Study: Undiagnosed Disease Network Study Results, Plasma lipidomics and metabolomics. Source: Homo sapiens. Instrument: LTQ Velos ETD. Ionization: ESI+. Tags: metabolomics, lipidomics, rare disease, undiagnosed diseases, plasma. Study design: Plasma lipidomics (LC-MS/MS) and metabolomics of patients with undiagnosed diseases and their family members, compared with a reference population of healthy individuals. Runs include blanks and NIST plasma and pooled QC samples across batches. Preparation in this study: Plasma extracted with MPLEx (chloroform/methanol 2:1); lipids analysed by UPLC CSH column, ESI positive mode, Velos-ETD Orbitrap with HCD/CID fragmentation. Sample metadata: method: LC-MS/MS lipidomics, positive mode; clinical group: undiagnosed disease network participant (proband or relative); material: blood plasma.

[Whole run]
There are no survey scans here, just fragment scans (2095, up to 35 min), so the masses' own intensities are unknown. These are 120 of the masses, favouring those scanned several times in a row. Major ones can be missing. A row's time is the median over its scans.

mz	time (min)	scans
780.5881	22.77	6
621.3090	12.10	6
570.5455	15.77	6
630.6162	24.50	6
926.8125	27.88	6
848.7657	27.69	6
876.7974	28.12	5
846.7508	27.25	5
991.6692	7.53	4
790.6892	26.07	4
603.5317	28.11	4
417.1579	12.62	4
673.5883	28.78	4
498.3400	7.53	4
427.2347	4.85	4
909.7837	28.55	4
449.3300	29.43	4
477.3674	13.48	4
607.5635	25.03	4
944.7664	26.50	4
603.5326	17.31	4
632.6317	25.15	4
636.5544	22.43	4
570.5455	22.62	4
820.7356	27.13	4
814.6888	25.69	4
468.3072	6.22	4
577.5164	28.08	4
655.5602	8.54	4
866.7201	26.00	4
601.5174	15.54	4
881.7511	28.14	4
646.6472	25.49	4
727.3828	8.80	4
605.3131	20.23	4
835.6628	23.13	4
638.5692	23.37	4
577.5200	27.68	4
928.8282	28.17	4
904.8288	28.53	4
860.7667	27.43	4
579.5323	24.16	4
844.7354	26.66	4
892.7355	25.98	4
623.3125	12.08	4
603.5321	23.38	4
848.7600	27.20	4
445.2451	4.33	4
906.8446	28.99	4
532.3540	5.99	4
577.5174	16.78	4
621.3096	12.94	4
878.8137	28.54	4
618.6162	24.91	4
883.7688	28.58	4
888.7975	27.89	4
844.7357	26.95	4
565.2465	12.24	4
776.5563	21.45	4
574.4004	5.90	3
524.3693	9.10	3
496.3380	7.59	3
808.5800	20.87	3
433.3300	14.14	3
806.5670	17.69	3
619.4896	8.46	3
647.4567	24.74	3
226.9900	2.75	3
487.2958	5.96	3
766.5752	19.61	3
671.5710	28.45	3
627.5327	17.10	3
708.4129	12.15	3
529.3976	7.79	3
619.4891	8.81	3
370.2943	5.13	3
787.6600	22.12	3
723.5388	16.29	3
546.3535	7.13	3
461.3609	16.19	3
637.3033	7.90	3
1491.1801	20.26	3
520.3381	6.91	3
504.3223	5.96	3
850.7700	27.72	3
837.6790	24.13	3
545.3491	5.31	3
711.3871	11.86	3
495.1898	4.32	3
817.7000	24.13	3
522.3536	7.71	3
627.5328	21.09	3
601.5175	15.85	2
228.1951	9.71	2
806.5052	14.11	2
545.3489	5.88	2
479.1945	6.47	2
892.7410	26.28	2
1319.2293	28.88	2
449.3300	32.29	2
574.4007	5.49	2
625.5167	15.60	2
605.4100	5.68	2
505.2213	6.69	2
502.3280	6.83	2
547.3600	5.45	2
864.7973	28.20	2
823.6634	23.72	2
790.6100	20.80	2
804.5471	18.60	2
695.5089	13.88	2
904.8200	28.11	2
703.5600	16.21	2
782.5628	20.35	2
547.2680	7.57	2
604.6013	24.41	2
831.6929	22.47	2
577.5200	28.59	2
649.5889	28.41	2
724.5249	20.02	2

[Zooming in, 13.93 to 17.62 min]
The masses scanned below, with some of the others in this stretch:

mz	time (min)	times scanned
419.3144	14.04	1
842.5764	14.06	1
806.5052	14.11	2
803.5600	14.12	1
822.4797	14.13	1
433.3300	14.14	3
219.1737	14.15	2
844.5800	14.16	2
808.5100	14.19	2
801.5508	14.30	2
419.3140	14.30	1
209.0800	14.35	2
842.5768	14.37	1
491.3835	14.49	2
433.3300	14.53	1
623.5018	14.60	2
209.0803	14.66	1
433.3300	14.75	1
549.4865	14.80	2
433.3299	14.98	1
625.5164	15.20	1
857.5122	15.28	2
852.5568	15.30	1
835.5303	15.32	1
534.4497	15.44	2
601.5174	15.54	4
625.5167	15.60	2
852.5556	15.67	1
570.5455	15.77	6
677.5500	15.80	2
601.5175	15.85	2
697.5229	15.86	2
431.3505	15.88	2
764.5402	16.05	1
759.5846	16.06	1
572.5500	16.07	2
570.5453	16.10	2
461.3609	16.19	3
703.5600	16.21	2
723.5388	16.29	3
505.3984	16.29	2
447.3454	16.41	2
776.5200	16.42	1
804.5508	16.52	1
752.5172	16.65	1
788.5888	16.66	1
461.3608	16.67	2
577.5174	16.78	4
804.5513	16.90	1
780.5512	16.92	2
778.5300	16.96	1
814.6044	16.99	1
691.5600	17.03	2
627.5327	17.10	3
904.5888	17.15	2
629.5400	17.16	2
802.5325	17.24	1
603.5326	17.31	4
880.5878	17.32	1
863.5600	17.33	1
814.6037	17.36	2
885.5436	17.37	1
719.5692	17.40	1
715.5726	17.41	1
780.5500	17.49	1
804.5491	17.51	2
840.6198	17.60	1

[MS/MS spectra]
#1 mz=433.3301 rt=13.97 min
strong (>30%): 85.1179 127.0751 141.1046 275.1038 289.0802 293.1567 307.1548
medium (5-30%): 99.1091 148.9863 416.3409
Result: Best ion formula, uncertain: C27H45O4+. Much of the strong signal is not assigned to this ion.

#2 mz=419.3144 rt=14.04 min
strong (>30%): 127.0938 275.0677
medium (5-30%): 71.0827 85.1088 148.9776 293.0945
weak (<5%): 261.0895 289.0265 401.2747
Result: Composition C26H43O4+; not identified further. This scan alone may not settle the call. Much of the strong signal is not assigned to this ion.

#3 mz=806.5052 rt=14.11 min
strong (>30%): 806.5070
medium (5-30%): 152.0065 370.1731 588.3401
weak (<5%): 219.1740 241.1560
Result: Tentatively CC(C)Cc1cc(Cn2c(=O)n(Cc3cc(CC(C)C)c(O)c(C(C)(C)C)c3)c(=O)n(Cc3cc(CC(C)C)c(O)c(C(C)(C)C)c3)c2=O)cc(C(C)(C)C)c1O or a related isomer (C48H69N3O6, [M+Na]+). (p = 0.51). Class: Benzene and substituted derivatives.
Fragment ions: 806.5070 C48H69N3NaO6+ (precursor); 370.1731 C18H25N3NaO4+; 241.1560 C15H22NaO+; 219.1740 C15H23O+; 152.0065 C3H3N3NaO3+

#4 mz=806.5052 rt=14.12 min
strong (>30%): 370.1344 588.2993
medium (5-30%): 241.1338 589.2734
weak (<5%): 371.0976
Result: Best ion formula, uncertain: C48H69N3NaO6+. This scan alone may not settle the call.

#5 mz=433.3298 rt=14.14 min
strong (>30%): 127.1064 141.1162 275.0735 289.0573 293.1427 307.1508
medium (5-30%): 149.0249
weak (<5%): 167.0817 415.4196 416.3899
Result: Best ion formula, uncertain: C27H45O4+. This scan alone may not settle the call. Much of the strong signal is not assigned to this ion.

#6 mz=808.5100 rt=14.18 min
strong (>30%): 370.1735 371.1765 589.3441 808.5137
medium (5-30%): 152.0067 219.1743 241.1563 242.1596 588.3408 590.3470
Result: Best ion formula, uncertain: C48H69N3NaO6+. What was isolated is the M+2 isotope of that ion. (p = 0.53)

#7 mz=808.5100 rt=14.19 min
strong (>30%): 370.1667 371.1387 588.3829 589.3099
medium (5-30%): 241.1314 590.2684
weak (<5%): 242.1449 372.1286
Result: Best ion formula, uncertain: C48H69N3NaO6+. What was isolated is the M+2 isotope of that ion. (p = 0.59)

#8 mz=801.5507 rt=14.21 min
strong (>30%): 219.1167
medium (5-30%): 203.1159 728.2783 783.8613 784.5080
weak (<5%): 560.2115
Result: Likely formula C48H69N3O6 ([M+NH4]+, ion C48H73N4O6+). (p = 0.74). Class: Benzene and substituted derivatives. Another ion of the same compound would help confirm this.
Fragment ions: 219.1167 C17H15+

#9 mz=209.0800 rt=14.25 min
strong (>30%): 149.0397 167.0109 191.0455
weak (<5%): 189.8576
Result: Reads as siloxane background ion. This scan alone may not settle the call. (p = 0.93)

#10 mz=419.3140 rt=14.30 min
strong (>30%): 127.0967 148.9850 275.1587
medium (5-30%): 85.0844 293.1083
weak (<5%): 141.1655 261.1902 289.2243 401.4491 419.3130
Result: Best ion formula, uncertain: C26H43O4+. This scan alone may not settle the call. Much of the strong signal is not assigned to this ion.

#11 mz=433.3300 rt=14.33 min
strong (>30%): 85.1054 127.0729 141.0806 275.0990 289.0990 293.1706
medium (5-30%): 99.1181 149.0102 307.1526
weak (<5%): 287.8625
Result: Best ion formula, uncertain: C27H45O4+. This scan alone may not settle the call. Much of the strong signal is not assigned to this ion.

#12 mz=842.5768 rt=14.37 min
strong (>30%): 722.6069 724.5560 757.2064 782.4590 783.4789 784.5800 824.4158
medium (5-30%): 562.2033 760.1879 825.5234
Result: Best ion formula, uncertain: C50H76N5O6+. Another ion of the same compound would help confirm this.

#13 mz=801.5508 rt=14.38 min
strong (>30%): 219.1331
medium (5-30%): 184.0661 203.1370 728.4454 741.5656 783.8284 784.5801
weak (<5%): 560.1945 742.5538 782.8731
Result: Tentatively Irganox 3114, CC(C)(C)c1cc(Cn2c(=O)n(Cc3cc(C(C)(C)C)c(O)c(C(C)(C)C)c3)c(=O)n(Cc3cc(C(C)(C)C)c(O)c(C(C)(C)C)c3)c2=O)cc(C(C)(C)C)c1O or a related isomer (C48H69N3O6, [M+NH4]+). This scan alone may not settle the call. (p = 0.67).
Fragment ions: 219.1331 C9H19N2O4+
Ranked candidates for C48H69N3O6 [M+NH4]+: Irganox 3114, CC(C)(C)c1cc(Cn2c(=O)n(Cc3cc(C(C)(C)C)c(O)c(C(C)(C)C)c3)c(=O)n(Cc3cc(C(C)(C)C)c(O)c(C(C)(C)C)c3)c2=O)cc(C(C)(C)C)c1O 31%; other 69%

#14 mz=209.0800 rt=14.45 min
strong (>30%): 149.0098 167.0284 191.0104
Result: Composition C11H13O4+; not identified further. This scan alone may not settle the call. Much of the strong signal is not assigned to this ion.

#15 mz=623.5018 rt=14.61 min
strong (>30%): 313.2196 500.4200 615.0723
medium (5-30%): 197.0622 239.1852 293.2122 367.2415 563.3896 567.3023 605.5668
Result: Composition C41H67O4+; not identified further. This scan alone may not settle the call. Much of the strong signal is not assigned to this ion.

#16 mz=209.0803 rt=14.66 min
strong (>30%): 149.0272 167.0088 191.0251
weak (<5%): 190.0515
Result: Composition C11H13O4+; not identified further. This scan alone may not settle the call. Much of the strong signal is not assigned to this ion.

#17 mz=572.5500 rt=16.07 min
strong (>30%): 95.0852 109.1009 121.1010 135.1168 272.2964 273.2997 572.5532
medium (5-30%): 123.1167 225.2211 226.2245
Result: Fragments with one fitting formula: 135.1168 C10H15+, 123.1167 C9H15+, 121.1010 C9H13+, 109.1009 C8H13+, 95.0852 C7H11+. No confident formula. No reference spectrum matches.

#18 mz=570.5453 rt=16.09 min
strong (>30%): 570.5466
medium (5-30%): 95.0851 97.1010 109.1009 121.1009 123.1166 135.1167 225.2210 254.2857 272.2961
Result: Fragments with one fitting formula: 135.1167 C10H15+, 123.1166 C9H15+, 121.1009 C9H13+, 109.1009 C8H13+, 97.1010 C7H13+, 95.0851 C7H11+. No confident formula. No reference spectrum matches.

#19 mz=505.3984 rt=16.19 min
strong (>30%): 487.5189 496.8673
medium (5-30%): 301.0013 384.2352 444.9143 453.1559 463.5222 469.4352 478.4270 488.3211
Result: Composition C30H53N2O4+; not identified further. This scan alone may not settle the call. Much of the strong signal is not assigned to this ion.

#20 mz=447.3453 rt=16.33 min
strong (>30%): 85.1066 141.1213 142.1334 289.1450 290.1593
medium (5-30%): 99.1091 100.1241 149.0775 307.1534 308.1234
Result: Best ion formula, uncertain: C28H47O4+. This scan alone may not settle the call. Much of the strong signal is not assigned to this ion.

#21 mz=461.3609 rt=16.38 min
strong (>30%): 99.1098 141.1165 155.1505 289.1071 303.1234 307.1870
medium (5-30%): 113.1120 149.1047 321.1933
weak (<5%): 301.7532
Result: Composition C29H49O4+; not identified further. This scan alone may not settle the call. Much of the strong signal is not assigned to this ion.

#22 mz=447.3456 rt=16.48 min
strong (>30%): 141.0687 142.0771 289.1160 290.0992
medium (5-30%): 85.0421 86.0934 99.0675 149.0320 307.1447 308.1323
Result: Best ion formula, uncertain: C28H47O4+. This scan alone may not settle the call. Much of the strong signal is not assigned to this ion.

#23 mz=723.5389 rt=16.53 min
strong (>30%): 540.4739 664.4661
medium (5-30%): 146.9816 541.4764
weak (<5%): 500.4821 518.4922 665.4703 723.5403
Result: A weak lead: SM 34:2;O2, C39H77N2O6P, [M+Na]+. (p = 0.54).
Fragment ions: 723.5403 C39H77N2NaO6P+ (precursor); 664.4661 C36H68NNaO6P+ (loss of C3H9N); 540.4739 C34H63NNaO2+ (loss of C5H14NO4P); 146.9816 C2H5NaO4P+

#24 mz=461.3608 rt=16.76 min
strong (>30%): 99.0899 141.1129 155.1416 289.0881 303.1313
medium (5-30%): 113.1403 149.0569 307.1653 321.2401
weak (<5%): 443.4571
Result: Best ion formula, uncertain: C29H49O4+. This scan alone may not settle the call. Much of the strong signal is not assigned to this ion.

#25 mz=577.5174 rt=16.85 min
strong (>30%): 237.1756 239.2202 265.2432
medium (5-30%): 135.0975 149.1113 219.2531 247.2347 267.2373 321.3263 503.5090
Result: Composition C37H69O4+; not identified further. This scan alone may not settle the call.

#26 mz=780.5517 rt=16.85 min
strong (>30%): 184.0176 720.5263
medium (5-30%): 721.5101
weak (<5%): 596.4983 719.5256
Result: Best ion formula, uncertain: C44H79NO8P+.

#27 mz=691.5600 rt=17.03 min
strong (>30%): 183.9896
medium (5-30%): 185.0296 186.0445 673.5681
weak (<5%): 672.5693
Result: Reads as inorganic or metal-containing ion. This scan alone may not settle the call. (p = 0.78)

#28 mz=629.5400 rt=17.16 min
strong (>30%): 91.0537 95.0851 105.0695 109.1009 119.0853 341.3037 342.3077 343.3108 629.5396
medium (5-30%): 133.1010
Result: Best ion formula, uncertain: C41H71O4+. What was isolated is the M+2 isotope of that ion. (p = 0.71)

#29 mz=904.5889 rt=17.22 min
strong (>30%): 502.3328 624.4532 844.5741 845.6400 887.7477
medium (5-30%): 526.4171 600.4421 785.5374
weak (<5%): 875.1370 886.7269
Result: Best ion formula, uncertain: C47H87NO13P+. This scan alone may not settle the call.

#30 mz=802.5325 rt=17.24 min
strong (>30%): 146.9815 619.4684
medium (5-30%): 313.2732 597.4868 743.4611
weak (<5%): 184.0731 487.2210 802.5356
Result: Likely formula C44H78NO8P ([M+Na]+, ion C44H78NNaO8P+). (p = 0.99). Class: Glycerophospholipids.
Fragment ions: 802.5356 C44H78NNaO8P+ (precursor); 743.4611 C41H69NaO8P+ (loss of C3H9N); 597.4868 C39H65O4+; 487.2210 C25H37NaO6P+; 313.2732 C19H37O3+; 146.9815 C2H5NaO4P+

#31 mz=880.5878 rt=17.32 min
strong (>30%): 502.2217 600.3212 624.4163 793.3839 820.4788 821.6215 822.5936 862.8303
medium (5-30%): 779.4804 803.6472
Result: Best ion formula, uncertain: C45H87NO13P+. This scan alone may not settle the call.

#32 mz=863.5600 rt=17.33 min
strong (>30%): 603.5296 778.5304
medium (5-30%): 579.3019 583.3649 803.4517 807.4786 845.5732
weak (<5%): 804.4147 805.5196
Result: Best ion formula, uncertain: C45H84O13P+. This scan alone may not settle the call.

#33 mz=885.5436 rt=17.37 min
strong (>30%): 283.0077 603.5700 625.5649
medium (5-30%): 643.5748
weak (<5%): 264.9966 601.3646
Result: Likely formula C45H83O13P ([M+Na]+, ion C45H83NaO13P+). (p = 0.79). Class: Glycerophospholipids. This scan alone may not settle the call.
Fragment ions: 603.5700 C40H75O3+; 283.0077 C11H7O9+

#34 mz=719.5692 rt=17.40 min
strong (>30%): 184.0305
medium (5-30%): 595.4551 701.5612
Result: Probably SM 34:1;O3, C39H79N2O7P, as [M+H]+. This scan alone may not settle the call. (p = 0.73)

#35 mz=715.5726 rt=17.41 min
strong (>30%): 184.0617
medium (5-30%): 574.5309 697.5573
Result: Best ion formula, uncertain: C40H80N2O6P+. This scan alone may not settle the call. (p = 0.80).
Fragment ions: 574.5309 C34H73NO3P+ (loss of C6H7NO3); 184.0617 C11H8N2O+•

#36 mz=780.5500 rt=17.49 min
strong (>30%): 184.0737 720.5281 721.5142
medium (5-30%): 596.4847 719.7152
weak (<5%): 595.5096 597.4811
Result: Level 3: PC 36:5 | C44H78NO8P | [M+H]+.
Fragment ions: 721.5142 C42H74O7P+ (loss of C2H5NO); 184.0737 C5H15NO4P+

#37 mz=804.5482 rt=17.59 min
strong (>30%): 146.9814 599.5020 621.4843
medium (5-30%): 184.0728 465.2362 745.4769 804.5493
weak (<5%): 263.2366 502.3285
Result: Likely formula C44H80NO8P ([M+Na]+, ion C44H80NNaO8P+). (p = 0.94). Class: Glycerophospholipids.
Fragment ions: 804.5493 C44H80NNaO8P+ (precursor); 745.4769 C41H71NaO8P+ (loss of C3H9N); 465.2362 C23H39NaO6P+; 146.9814 C2H5NaO4P+

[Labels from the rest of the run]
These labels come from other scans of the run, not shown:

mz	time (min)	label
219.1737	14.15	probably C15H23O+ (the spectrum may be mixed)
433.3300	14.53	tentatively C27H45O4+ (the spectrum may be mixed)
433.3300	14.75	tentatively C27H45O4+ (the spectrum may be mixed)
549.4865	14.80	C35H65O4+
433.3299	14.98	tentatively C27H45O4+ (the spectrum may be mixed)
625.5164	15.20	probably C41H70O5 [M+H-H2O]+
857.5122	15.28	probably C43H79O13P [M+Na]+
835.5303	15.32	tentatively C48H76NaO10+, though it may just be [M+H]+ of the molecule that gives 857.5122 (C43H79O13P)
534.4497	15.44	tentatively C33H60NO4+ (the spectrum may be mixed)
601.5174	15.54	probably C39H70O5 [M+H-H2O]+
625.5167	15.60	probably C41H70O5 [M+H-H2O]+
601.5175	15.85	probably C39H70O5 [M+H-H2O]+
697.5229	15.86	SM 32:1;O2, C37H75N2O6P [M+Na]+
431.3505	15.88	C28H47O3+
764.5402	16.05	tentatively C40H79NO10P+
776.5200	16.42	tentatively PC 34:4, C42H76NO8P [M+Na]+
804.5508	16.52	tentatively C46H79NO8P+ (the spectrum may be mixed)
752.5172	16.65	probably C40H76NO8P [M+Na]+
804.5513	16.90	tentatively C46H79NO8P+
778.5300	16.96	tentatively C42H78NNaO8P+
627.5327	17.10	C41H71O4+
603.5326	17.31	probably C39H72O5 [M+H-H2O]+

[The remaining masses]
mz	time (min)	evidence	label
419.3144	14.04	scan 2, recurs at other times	probably C26H43O4+ (the spectrum may be mixed) (perhaps background, or a peak's tail)
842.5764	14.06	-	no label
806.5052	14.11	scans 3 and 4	tentatively CC(C)Cc1cc(Cn2c(=O)n(Cc3cc(CC(C)C)c(O)c(C(C)(C)C)c3)c(=O)n(Cc3cc(CC(C)C)c(O)c(C(C)(C)C)c3)c2=O)cc(C(C)(C)C)c1O or an isomer, C48H69N3O6 [M+Na]+, usually a lab contaminant
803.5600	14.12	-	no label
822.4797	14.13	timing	probably [M+K]+ of the molecule that gives 806.5052 (C48H69N3O6), usually a lab contaminant
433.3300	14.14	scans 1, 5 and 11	tentatively C27H45O4+ (the spectrum may be mixed)
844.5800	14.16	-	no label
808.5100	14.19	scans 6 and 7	perhaps an isotope peak of C48H69N3NaO6+
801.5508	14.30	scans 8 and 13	tentatively Irganox 3114 or an isomer, C48H69N3O6 [M+NH4]+, usually a lab contaminant
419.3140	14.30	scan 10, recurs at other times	tentatively C26H43O4+ (the spectrum may be mixed) (perhaps background, or a peak's tail)
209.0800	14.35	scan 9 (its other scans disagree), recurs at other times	probably a siloxane background ion (perhaps background, or a peak's tail)
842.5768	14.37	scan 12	tentatively C50H76N5O6+
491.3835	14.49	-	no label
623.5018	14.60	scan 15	probably C41H67O4+ (the spectrum may be mixed)
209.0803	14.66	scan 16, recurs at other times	probably C11H13O4+ (the spectrum may be mixed) (perhaps background, or a peak's tail)
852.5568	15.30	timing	probably [M+NH4]+ of the molecule that gives 857.5122 (C43H79O13P)
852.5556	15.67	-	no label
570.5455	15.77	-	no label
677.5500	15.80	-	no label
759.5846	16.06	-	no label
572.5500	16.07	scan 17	no label
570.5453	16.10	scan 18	no label
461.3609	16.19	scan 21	probably C29H49O4+ (the spectrum may be mixed)
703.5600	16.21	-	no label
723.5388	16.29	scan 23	tentatively SM 34:2;O2, C39H77N2O6P [M+Na]+
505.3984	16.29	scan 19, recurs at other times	probably C30H53N2O4+ (the spectrum may be mixed) (perhaps background, or a peak's tail)
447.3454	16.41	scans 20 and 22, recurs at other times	tentatively C28H47O4+ (the spectrum may be mixed) (perhaps background, or a peak's tail)
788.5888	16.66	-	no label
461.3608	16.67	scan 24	tentatively C29H49O4+ (the spectrum may be mixed)
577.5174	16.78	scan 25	probably C37H69O4+
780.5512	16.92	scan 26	tentatively C44H79NO8P+
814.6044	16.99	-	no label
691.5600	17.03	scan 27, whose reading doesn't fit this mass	no label
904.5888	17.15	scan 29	tentatively C47H87NO13P+
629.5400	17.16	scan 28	perhaps an isotope peak of C41H71O4+
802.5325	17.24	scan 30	probably C44H78NO8P [M+Na]+
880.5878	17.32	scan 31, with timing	probably [M+NH4]+ of the molecule that gives 885.5436 (C45H83O13P)
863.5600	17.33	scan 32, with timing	probably [M+H]+ of the molecule that gives 885.5436 (C45H83O13P)
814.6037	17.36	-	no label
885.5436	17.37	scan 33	probably C45H83O13P [M+Na]+
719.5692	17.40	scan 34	likely SM 34:1;O3, C39H79N2O7P [M+H]+
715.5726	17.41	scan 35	tentatively C40H80N2O6P+
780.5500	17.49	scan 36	PC 36:5, C44H78NO8P [M+H]+
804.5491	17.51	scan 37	probably C44H80NO8P [M+Na]+
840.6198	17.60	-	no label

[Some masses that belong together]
- At 14.11 min, 2 masses probably come from one molecule, tentatively CC(C)Cc1cc(Cn2c(=O)n(Cc3cc(CC(C)C)c(O)c(C(C)(C)C)c3)c(=O)n(Cc3cc(CC(C)C)c(O)c(C(C)(C)C)c3)c2=O)cc(C(C)(C)C)c1O or an isomer (C48H69N3O6), usually a lab contaminant: 806.5052 [M+Na]+ and 822.4797 [M+K]+.
- At 15.28 min, 2 masses probably come from one molecule, C43H79O13P: 857.5122 [M+Na]+ and 852.5568 [M+NH4]+.
- At 17.37 min, 3 masses probably come from one molecule, C45H83O13P: 885.5436 [M+Na]+, 863.5600 [M+H]+ and 880.5878 [M+NH4]+.